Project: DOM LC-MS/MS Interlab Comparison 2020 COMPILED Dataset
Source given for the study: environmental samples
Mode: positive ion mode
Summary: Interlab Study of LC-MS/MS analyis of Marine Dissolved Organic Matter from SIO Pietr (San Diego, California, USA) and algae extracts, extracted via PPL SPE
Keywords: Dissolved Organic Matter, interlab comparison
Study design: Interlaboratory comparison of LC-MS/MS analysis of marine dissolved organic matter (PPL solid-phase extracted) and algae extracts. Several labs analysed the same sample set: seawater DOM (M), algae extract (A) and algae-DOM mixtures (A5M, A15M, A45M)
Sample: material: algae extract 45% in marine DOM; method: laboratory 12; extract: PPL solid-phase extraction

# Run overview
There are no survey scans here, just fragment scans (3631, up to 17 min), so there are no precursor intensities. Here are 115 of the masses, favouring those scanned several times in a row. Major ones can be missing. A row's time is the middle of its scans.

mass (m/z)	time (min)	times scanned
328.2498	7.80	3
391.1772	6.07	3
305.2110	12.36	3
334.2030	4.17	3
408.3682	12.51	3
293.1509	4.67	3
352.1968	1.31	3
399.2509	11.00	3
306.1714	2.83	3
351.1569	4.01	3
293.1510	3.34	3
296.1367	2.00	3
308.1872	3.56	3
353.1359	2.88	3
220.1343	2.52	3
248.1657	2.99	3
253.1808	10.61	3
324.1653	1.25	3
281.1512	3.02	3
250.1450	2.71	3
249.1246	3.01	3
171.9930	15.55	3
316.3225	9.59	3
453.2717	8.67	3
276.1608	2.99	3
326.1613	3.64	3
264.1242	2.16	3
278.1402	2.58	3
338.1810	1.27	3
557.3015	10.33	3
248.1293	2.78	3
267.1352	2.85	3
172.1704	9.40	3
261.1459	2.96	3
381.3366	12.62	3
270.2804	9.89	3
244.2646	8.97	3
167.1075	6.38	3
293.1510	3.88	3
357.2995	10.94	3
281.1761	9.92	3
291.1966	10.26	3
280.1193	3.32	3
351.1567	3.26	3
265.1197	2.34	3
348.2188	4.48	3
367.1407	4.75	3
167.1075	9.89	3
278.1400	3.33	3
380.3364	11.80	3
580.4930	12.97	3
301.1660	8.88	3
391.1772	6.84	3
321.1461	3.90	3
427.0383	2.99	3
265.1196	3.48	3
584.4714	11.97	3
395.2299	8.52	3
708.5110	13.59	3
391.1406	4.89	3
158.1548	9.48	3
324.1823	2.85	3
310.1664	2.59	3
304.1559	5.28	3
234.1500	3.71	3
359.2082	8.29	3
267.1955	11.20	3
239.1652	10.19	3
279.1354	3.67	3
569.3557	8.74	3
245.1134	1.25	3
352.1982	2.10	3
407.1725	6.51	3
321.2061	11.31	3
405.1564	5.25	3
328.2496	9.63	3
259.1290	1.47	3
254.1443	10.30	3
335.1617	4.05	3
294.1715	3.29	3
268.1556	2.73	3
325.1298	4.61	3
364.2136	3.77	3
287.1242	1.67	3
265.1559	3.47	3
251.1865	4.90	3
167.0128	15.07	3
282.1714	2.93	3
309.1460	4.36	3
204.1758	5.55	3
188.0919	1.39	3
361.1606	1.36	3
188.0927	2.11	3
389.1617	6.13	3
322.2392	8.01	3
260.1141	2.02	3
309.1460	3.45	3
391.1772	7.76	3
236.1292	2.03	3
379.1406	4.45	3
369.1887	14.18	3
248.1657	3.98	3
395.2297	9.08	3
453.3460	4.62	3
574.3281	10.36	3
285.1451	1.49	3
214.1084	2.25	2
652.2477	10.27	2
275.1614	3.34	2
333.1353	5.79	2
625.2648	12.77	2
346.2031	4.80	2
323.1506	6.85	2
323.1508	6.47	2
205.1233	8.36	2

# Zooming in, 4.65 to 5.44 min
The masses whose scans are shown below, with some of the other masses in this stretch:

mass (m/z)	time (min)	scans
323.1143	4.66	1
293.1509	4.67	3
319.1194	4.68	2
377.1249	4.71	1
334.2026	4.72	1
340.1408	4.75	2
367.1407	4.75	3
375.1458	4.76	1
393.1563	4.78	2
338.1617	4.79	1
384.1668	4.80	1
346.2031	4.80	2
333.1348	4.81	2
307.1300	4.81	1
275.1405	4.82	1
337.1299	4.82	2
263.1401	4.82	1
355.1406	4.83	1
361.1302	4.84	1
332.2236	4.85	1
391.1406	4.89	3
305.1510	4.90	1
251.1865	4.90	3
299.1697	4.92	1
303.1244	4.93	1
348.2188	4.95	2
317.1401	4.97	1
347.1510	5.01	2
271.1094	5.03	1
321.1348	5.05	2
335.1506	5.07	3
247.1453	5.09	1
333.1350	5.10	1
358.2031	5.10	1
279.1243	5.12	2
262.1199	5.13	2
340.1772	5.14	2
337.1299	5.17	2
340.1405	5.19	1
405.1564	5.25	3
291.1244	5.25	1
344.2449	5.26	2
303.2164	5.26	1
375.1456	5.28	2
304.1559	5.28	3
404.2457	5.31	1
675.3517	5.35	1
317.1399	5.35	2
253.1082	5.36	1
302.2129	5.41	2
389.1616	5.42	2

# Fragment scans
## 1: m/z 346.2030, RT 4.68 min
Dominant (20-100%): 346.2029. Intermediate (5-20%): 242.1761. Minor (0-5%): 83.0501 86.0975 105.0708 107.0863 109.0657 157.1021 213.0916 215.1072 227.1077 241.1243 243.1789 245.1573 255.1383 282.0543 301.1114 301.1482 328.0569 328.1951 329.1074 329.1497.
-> Tentative composition C20H28NO4+.
Peaks:
346.2029 C20H28NO4+ precursor
255.1383 C17H19O2+
242.1761 C13H24NO3+
241.1243 C16H17O2+
227.1077 C15H15O2+
215.1072 C14H15O2+
213.0916 C14H13O2+
157.1021 C12H13+
109.0657 C7H9O+
107.0863 C8H11+
105.0708 C8H9+
83.0501 C5H7O+

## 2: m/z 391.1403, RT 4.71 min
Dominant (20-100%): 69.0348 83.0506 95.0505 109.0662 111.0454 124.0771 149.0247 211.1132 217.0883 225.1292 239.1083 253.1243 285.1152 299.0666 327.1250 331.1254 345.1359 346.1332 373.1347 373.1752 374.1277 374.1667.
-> The ion is C20H23O8+.
Peaks:
345.1359 C19H21O6+
327.1250 C19H19O5+
285.1152 C17H17O4+
253.1243 C17H17O2+
239.1083 C16H15O2+
225.1292 C16H17O+
217.0883 C13H13O3+
211.1132 C15H15O+
149.0247 C8H5O3+
111.0454 C6H7O2+
109.0662 C7H9O+
95.0505 C6H7O+
83.0506 C5H7O+
69.0348 C4H5O+

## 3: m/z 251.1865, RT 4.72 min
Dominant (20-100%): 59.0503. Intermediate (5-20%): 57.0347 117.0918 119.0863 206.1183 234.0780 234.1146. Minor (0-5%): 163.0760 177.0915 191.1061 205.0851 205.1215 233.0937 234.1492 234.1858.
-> Tentatively Tetrapropylene glycol, CC(O)COC(C)COC(C)COC(C)CO (C12H26O5, [M+H]+). Class: Organooxygen compounds.
Chance of each structure for C12H26O5 [M+H]+:
Tetrapropylene glycol, CC(O)COC(C)COC(C)COC(C)CO, p=0.51
CC(O)COC(C)COCC(C)OCC(C)O, p=0.05
not listed, p=0.44
Peaks:
119.0863 C9H11+
117.0918 C6H13O2+
59.0503 C3H7O+
57.0347 C3H5O+

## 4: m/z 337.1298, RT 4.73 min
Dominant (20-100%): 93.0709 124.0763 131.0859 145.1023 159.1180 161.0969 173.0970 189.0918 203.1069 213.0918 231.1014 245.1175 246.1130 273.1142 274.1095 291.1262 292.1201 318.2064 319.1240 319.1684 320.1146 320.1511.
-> Tentative composition C17H21O7+.
Peaks:
273.1142 C16H17O4+
213.0918 C14H13O2+
203.1069 C13H15O2+
189.0918 C12H13O2+
173.0970 C12H13O+
161.0969 C11H13O+
159.1180 C12H15+
145.1023 C11H13+
131.0859 C10H11+
93.0709 C7H9+

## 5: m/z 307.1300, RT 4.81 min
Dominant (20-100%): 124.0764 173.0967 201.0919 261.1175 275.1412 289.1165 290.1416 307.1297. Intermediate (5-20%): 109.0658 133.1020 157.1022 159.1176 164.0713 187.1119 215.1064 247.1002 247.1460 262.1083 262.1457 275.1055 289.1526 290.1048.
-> Tentative composition C15H19N2O5+.
Peaks:
307.1297 C15H19N2O5+ precursor
290.1048 C15H16NO5+
275.1055 C14H15N2O4+
262.1083 C14H16NO4+
201.0919 C13H13O2+
187.1119 C13H15O+
173.0967 C12H13O+
164.0713 C9H10NO2+
159.1176 C12H15+
157.1022 C12H13+
124.0764 C7H10NO+
109.0658 C7H9O+

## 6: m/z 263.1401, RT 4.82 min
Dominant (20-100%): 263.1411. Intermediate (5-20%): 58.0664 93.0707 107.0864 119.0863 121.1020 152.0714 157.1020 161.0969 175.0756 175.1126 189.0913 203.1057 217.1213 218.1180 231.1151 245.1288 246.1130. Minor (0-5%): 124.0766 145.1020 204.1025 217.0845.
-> Ion C14H19N2O3+, likely [M+H]+ of C14H18N2O3; structure open.
Chance of each structure for C14H18N2O3 [M+H]+:
Methohexital, C=CCC1(C(C)C#CCC)C(=O)NC(=O)N(C)C1=O, p=0.09
Reposal, CCC1(C2=CC3CCC(C2)C3)C(=O)NC(=O)NC1=O, p=0.04
not listed, p=0.87
Peaks:
263.1411 C14H19N2O3+ precursor
246.1130 C14H16NO3+
245.1288 C14H17N2O2+
231.1151 C13H15N2O2+
218.1180 C13H16NO2+
204.1025 C12H14NO2+
189.0913 C12H13O2+
175.1126 C12H15O+
175.0756 C11H11O2+
161.0969 C11H13O+
157.1020 C12H13+
152.0714 C8H10NO2+
145.1020 C11H13+
124.0766 C7H10NO+
119.0863 C9H11+
107.0864 C8H11+
93.0707 C7H9+
58.0664 C3H8N+

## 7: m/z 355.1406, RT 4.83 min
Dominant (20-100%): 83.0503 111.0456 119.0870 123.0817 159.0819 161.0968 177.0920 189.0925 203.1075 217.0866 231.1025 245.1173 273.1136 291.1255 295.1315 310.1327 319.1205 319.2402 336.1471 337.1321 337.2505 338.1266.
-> Ion C17H23O8+, likely [M+H]+ of C17H22O8; structure open.
Peaks:
319.1205 C17H19O6+
291.1255 C16H19O5+
273.1136 C16H17O4+
231.1025 C14H15O3+
217.0866 C13H13O3+
203.1075 C13H15O2+
189.0925 C12H13O2+
177.0920 C11H13O2+
161.0968 C11H13O+
159.0819 C11H11O+
119.0870 C9H11+
111.0456 C6H7O2+
83.0503 C5H7O+

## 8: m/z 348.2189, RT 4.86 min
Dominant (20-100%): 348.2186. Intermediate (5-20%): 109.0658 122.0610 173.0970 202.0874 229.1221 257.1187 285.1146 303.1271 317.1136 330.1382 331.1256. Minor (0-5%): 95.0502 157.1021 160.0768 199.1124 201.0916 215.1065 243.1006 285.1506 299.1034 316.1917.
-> Tentative composition C20H30NO4+.
Peaks:
348.2186 C20H30NO4+ precursor
316.1917 C19H26NO3+
285.1506 C18H21O3+
202.0874 C12H12NO2+
201.0916 C13H13O2+
199.1124 C14H15O+
173.0970 C12H13O+
160.0768 C10H10NO+
157.1021 C12H13+
109.0658 C7H9O+
95.0502 C6H7O+

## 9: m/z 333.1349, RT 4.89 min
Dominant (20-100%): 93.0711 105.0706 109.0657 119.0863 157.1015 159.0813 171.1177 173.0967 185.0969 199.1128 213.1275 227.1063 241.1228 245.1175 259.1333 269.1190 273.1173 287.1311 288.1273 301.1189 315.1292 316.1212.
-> Ion C18H21O6+, likely [M+H]+ of C18H20O6; structure open.
Peaks:
269.1190 C17H17O3+
259.1333 C16H19O3+
245.1175 C15H17O3+
241.1228 C16H17O2+
199.1128 C14H15O+
185.0969 C13H13O+
173.0967 C12H13O+
171.1177 C13H15+
159.0813 C11H11O+
157.1015 C12H13+
119.0863 C9H11+
109.0657 C7H9O+
105.0706 C8H9+
93.0711 C7H9+

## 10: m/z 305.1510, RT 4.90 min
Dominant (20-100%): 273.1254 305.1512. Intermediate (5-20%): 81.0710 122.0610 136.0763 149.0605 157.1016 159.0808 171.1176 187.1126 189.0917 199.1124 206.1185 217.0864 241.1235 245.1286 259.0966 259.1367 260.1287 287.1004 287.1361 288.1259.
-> Tentative composition C16H21N2O4+.
Chance of each structure for C16H20N2O4 [M+H]+:
Tomaymycin, CC=C1CC2C(OC)Nc3cc(O)c(OC)cc3C(=O)N2C1, p=0.12
CC1CCC2C(OC(=O)C23CCN=N3)C2(C)C(=O)C=CC12O, p=0.04
not listed, p=0.84
Peaks:
305.1512 C16H21N2O4+ precursor
288.1259 C16H18NO4+
273.1254 C15H17N2O3+
260.1287 C15H18NO3+
217.0864 C13H13O3+
206.1185 C12H16NO2+
199.1124 C14H15O+
189.0917 C12H13O2+
187.1126 C13H15O+
171.1176 C13H15+
159.0808 C11H11O+
157.1016 C12H13+
149.0605 C9H9O2+
136.0763 C8H10NO+
122.0610 C7H8NO+
81.0710 C6H9+

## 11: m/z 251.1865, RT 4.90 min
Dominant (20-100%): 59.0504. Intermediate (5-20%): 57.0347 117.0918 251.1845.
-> Ion C12H27O5+, likely [M+H]+ of C12H26O5; structure open. This scan alone may not settle the call.
Chance of each structure for C12H26O5 [M+H]+:
Tetrapropylene glycol, CC(O)COC(C)COC(C)COC(C)CO, p=0.41
CC(O)COC(C)COCC(C)OCC(C)O, p=0.04
not listed, p=0.55
Peaks:
251.1845 C12H27O5+ precursor
117.0918 C6H13O2+
59.0504 C3H7O+
57.0347 C3H5O+

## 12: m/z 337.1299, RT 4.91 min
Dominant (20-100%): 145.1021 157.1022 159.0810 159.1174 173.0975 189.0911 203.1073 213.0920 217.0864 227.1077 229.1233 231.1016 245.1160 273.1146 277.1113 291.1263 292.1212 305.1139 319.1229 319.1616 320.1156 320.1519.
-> Appears at about the same time as scan 7, and the two masses fit one molecule, C17H22O8, as [M+H]+ there and [M+H-H2O]+ here. That would make the ion C17H21O7+.
Peaks:
273.1146 C16H17O4+
229.1233 C15H17O2+
227.1077 C15H15O2+
217.0864 C13H13O3+
213.0920 C14H13O2+
203.1073 C13H15O2+
173.0975 C12H13O+
159.1174 C12H15+
159.0810 C11H11O+
157.1022 C12H13+
145.1021 C11H13+

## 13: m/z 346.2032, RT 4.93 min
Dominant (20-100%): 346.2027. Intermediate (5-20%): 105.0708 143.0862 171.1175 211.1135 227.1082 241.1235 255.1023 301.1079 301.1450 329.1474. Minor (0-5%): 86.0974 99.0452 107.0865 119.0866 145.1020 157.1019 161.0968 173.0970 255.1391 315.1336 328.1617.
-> Tentative composition C20H28NO4+.
Peaks:
346.2027 C20H28NO4+ precursor
301.1450 C18H21O4+
255.1391 C17H19O2+
241.1235 C16H17O2+
227.1082 C15H15O2+
211.1135 C15H15O+
173.0970 C12H13O+
171.1175 C13H15+
161.0968 C11H13O+
157.1019 C12H13+
145.1020 C11H13+
143.0862 C11H11+
119.0866 C9H11+
107.0865 C8H11+
105.0708 C8H9+
99.0452 C5H7O2+

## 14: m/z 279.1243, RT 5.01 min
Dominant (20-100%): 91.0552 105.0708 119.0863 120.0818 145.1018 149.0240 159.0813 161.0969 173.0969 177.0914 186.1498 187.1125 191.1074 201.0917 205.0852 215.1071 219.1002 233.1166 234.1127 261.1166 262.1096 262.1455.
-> Low-mass fragments fit 145.1018 C11H13+, 120.0818 C8H10N+, 119.0863 C9H11+, 105.0708 C8H9+, 91.0552 C7H7+. Often a marker: 120.0818 (phenylalanine immonium), 91.0552 (benzyl or tropylium); isomers are possible.

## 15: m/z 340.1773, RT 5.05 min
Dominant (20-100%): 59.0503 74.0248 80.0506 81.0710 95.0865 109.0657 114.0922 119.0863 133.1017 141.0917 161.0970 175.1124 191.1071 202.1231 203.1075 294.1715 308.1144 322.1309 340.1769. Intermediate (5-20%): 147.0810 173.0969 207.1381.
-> Ion C17H26NO6+, likely [M+H]+ of C17H25NO6; structure open. This scan alone may not settle the call.
Peaks:
340.1769 C17H26NO6+ precursor
294.1715 C16H24NO4+
203.1075 C13H15O2+
202.1231 C13H16NO+
191.1071 C12H15O2+
175.1124 C12H15O+
173.0969 C12H13O+
161.0970 C11H13O+
147.0810 C10H11O+
141.0917 C8H13O2+
119.0863 C9H11+
114.0922 C6H12NO+
109.0657 C7H9O+
95.0865 C7H11+
81.0710 C6H9+
80.0506 C5H6N+
74.0248 C2H4NO2+
59.0503 C3H7O+

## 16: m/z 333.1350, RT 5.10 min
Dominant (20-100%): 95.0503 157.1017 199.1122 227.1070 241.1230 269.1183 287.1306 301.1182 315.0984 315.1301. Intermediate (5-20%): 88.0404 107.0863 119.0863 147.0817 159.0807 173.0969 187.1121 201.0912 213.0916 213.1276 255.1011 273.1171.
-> Precursor loses CH2O2 to 287.1306, CH2O2 + H2O to 269.1183, C6H8O6 to 157.1017. Low-mass fragments fit 157.1017 C12H13+, 119.0863 C9H11+, 107.0863 C8H11+, 95.0503 C6H7O+, 88.0404 C3H6NO2+.

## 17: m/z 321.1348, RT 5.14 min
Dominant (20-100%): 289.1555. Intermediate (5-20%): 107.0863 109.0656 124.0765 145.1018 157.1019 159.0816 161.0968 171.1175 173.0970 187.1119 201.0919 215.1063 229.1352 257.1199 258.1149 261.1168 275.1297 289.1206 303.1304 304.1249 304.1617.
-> Ion C17H21O6+, likely [M+H]+ of C17H20O6; structure open.

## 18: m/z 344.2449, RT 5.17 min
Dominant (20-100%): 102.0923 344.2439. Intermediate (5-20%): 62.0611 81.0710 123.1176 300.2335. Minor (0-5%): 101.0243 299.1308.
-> Ion C18H34NO5+, likely [M+H]+ of C18H33NO5; structure open.
Peaks:
344.2439 C18H34NO5+ precursor
123.1176 C9H15+
102.0923 C5H12NO+
101.0243 C4H5O3+
81.0710 C6H9+
62.0611 C2H8NO+

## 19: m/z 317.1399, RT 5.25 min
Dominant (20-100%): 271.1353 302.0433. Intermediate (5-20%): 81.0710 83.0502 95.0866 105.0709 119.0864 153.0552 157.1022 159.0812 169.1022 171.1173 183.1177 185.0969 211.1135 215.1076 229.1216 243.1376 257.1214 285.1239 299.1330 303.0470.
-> Precursor loses CH2O2 to 271.1353, C5H8O4 to 185.0969. Low-mass fragments fit 171.1173 C13H15+, 169.1022 C13H13+, 157.1022 C12H13+, 119.0864 C9H11+, 105.0709 C8H9+, 95.0866 C7H11+, 83.0502 C5H7O+, 81.0710 C6H9+.

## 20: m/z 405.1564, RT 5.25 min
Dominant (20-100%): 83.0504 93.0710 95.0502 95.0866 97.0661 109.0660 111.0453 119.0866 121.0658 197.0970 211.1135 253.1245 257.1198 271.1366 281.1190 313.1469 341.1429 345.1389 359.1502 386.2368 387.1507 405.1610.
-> Ion C21H25O8+, likely [M+H]+ of C21H24O8; structure open.
Peaks:
405.1610 C21H25O8+ precursor
359.1502 C20H23O6+
313.1469 C19H21O4+
281.1190 C18H17O3+
257.1198 C16H17O3+
253.1245 C17H17O2+
211.1135 C15H15O+
197.0970 C14H13O+
121.0658 C8H9O+
119.0866 C9H11+
111.0453 C6H7O2+
109.0660 C7H9O+
97.0661 C6H9O+
95.0866 C7H11+
95.0502 C6H7O+
93.0710 C7H9+
83.0504 C5H7O+

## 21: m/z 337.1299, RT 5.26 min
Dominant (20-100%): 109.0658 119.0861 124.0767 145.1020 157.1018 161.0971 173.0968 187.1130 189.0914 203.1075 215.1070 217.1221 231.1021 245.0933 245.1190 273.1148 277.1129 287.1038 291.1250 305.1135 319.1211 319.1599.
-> Precursor loses CH2O2 to 291.1250, CH2O2 + H2O to 273.1148, C6H8O6 to 161.0971. Low-mass fragments fit 157.1018 C12H13+, 145.1020 C11H13+, 124.0767 C7H10NO+, 119.0861 C9H11+, 109.0658 C7H9O+.

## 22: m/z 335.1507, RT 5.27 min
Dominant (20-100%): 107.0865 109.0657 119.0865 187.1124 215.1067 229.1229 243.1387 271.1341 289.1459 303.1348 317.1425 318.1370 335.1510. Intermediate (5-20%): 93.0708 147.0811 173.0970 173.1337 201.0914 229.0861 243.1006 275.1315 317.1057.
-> Ion C18H23O6+, likely [M+H]+ of C18H22O6; structure open.
Peaks:
335.1510 C18H23O6+ precursor
289.1459 C17H21O4+
271.1341 C17H19O3+
243.1387 C16H19O2+
229.1229 C15H17O2+
201.0914 C13H13O2+
187.1124 C13H15O+
173.1337 C13H17+
173.0970 C12H13O+
147.0811 C10H11O+
119.0865 C9H11+
109.0657 C7H9O+
107.0865 C8H11+
93.0708 C7H9+

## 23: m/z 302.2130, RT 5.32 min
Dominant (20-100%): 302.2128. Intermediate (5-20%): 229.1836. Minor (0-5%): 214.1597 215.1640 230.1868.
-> Tentative composition C19H28NO2+.
Peaks:
302.2128 C19H28NO2+ precursor
229.1836 C16H23N+•
214.1597 C15H20N+

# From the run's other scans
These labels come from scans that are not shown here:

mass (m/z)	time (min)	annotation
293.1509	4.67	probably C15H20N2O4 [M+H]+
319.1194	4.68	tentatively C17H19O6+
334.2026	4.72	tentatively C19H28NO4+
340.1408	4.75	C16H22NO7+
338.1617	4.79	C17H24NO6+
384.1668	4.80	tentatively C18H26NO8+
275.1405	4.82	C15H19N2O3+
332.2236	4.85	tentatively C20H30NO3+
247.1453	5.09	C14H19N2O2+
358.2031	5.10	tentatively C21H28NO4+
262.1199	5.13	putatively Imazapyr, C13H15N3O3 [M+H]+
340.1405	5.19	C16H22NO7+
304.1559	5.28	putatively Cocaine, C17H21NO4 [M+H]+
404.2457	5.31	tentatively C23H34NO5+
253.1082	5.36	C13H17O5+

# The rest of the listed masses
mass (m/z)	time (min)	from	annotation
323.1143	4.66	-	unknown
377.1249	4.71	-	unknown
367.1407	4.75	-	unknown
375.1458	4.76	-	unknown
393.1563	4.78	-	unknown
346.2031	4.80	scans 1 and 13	tentatively C20H28NO4+
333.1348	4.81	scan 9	probably C18H20O6 [M+H]+
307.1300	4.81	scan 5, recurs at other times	tentatively C15H19N2O5+ (perhaps background, or a peak's tail)
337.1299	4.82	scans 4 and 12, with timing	probably [M+H-H2O]+ of the molecule that gives 355.1406 (C17H22O8)
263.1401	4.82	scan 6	probably C14H18N2O3 [M+H]+
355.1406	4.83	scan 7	probably C17H22O8 [M+H]+
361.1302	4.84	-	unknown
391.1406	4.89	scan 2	C20H23O8+
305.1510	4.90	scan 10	tentatively C16H21N2O4+
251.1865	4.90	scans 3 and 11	tentatively Tetrapropylene glycol, C12H26O5 [M+H]+, usually a lab contaminant
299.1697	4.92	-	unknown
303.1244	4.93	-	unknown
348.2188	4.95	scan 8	tentatively C20H30NO4+
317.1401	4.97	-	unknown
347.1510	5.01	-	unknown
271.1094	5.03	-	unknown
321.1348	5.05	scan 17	probably C17H20O6 [M+H]+
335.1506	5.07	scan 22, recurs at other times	probably C18H22O6 [M+H]+ (perhaps background, or a peak's tail)
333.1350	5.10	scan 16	unknown
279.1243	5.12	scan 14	unknown
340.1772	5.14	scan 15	probably C17H25NO6 [M+H]+
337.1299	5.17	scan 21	unknown
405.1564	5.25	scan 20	probably C21H24O8 [M+H]+
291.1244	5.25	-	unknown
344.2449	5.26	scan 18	probably C18H33NO5 [M+H]+
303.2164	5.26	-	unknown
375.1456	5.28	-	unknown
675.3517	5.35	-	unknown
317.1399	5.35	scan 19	unknown
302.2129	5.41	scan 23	tentatively C19H28NO2+
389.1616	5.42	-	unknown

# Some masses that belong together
- At 4.83 min, 2 masses probably come from one molecule, C17H22O8: 355.1406 [M+H]+ and 337.1299 [M+H-H2O]+.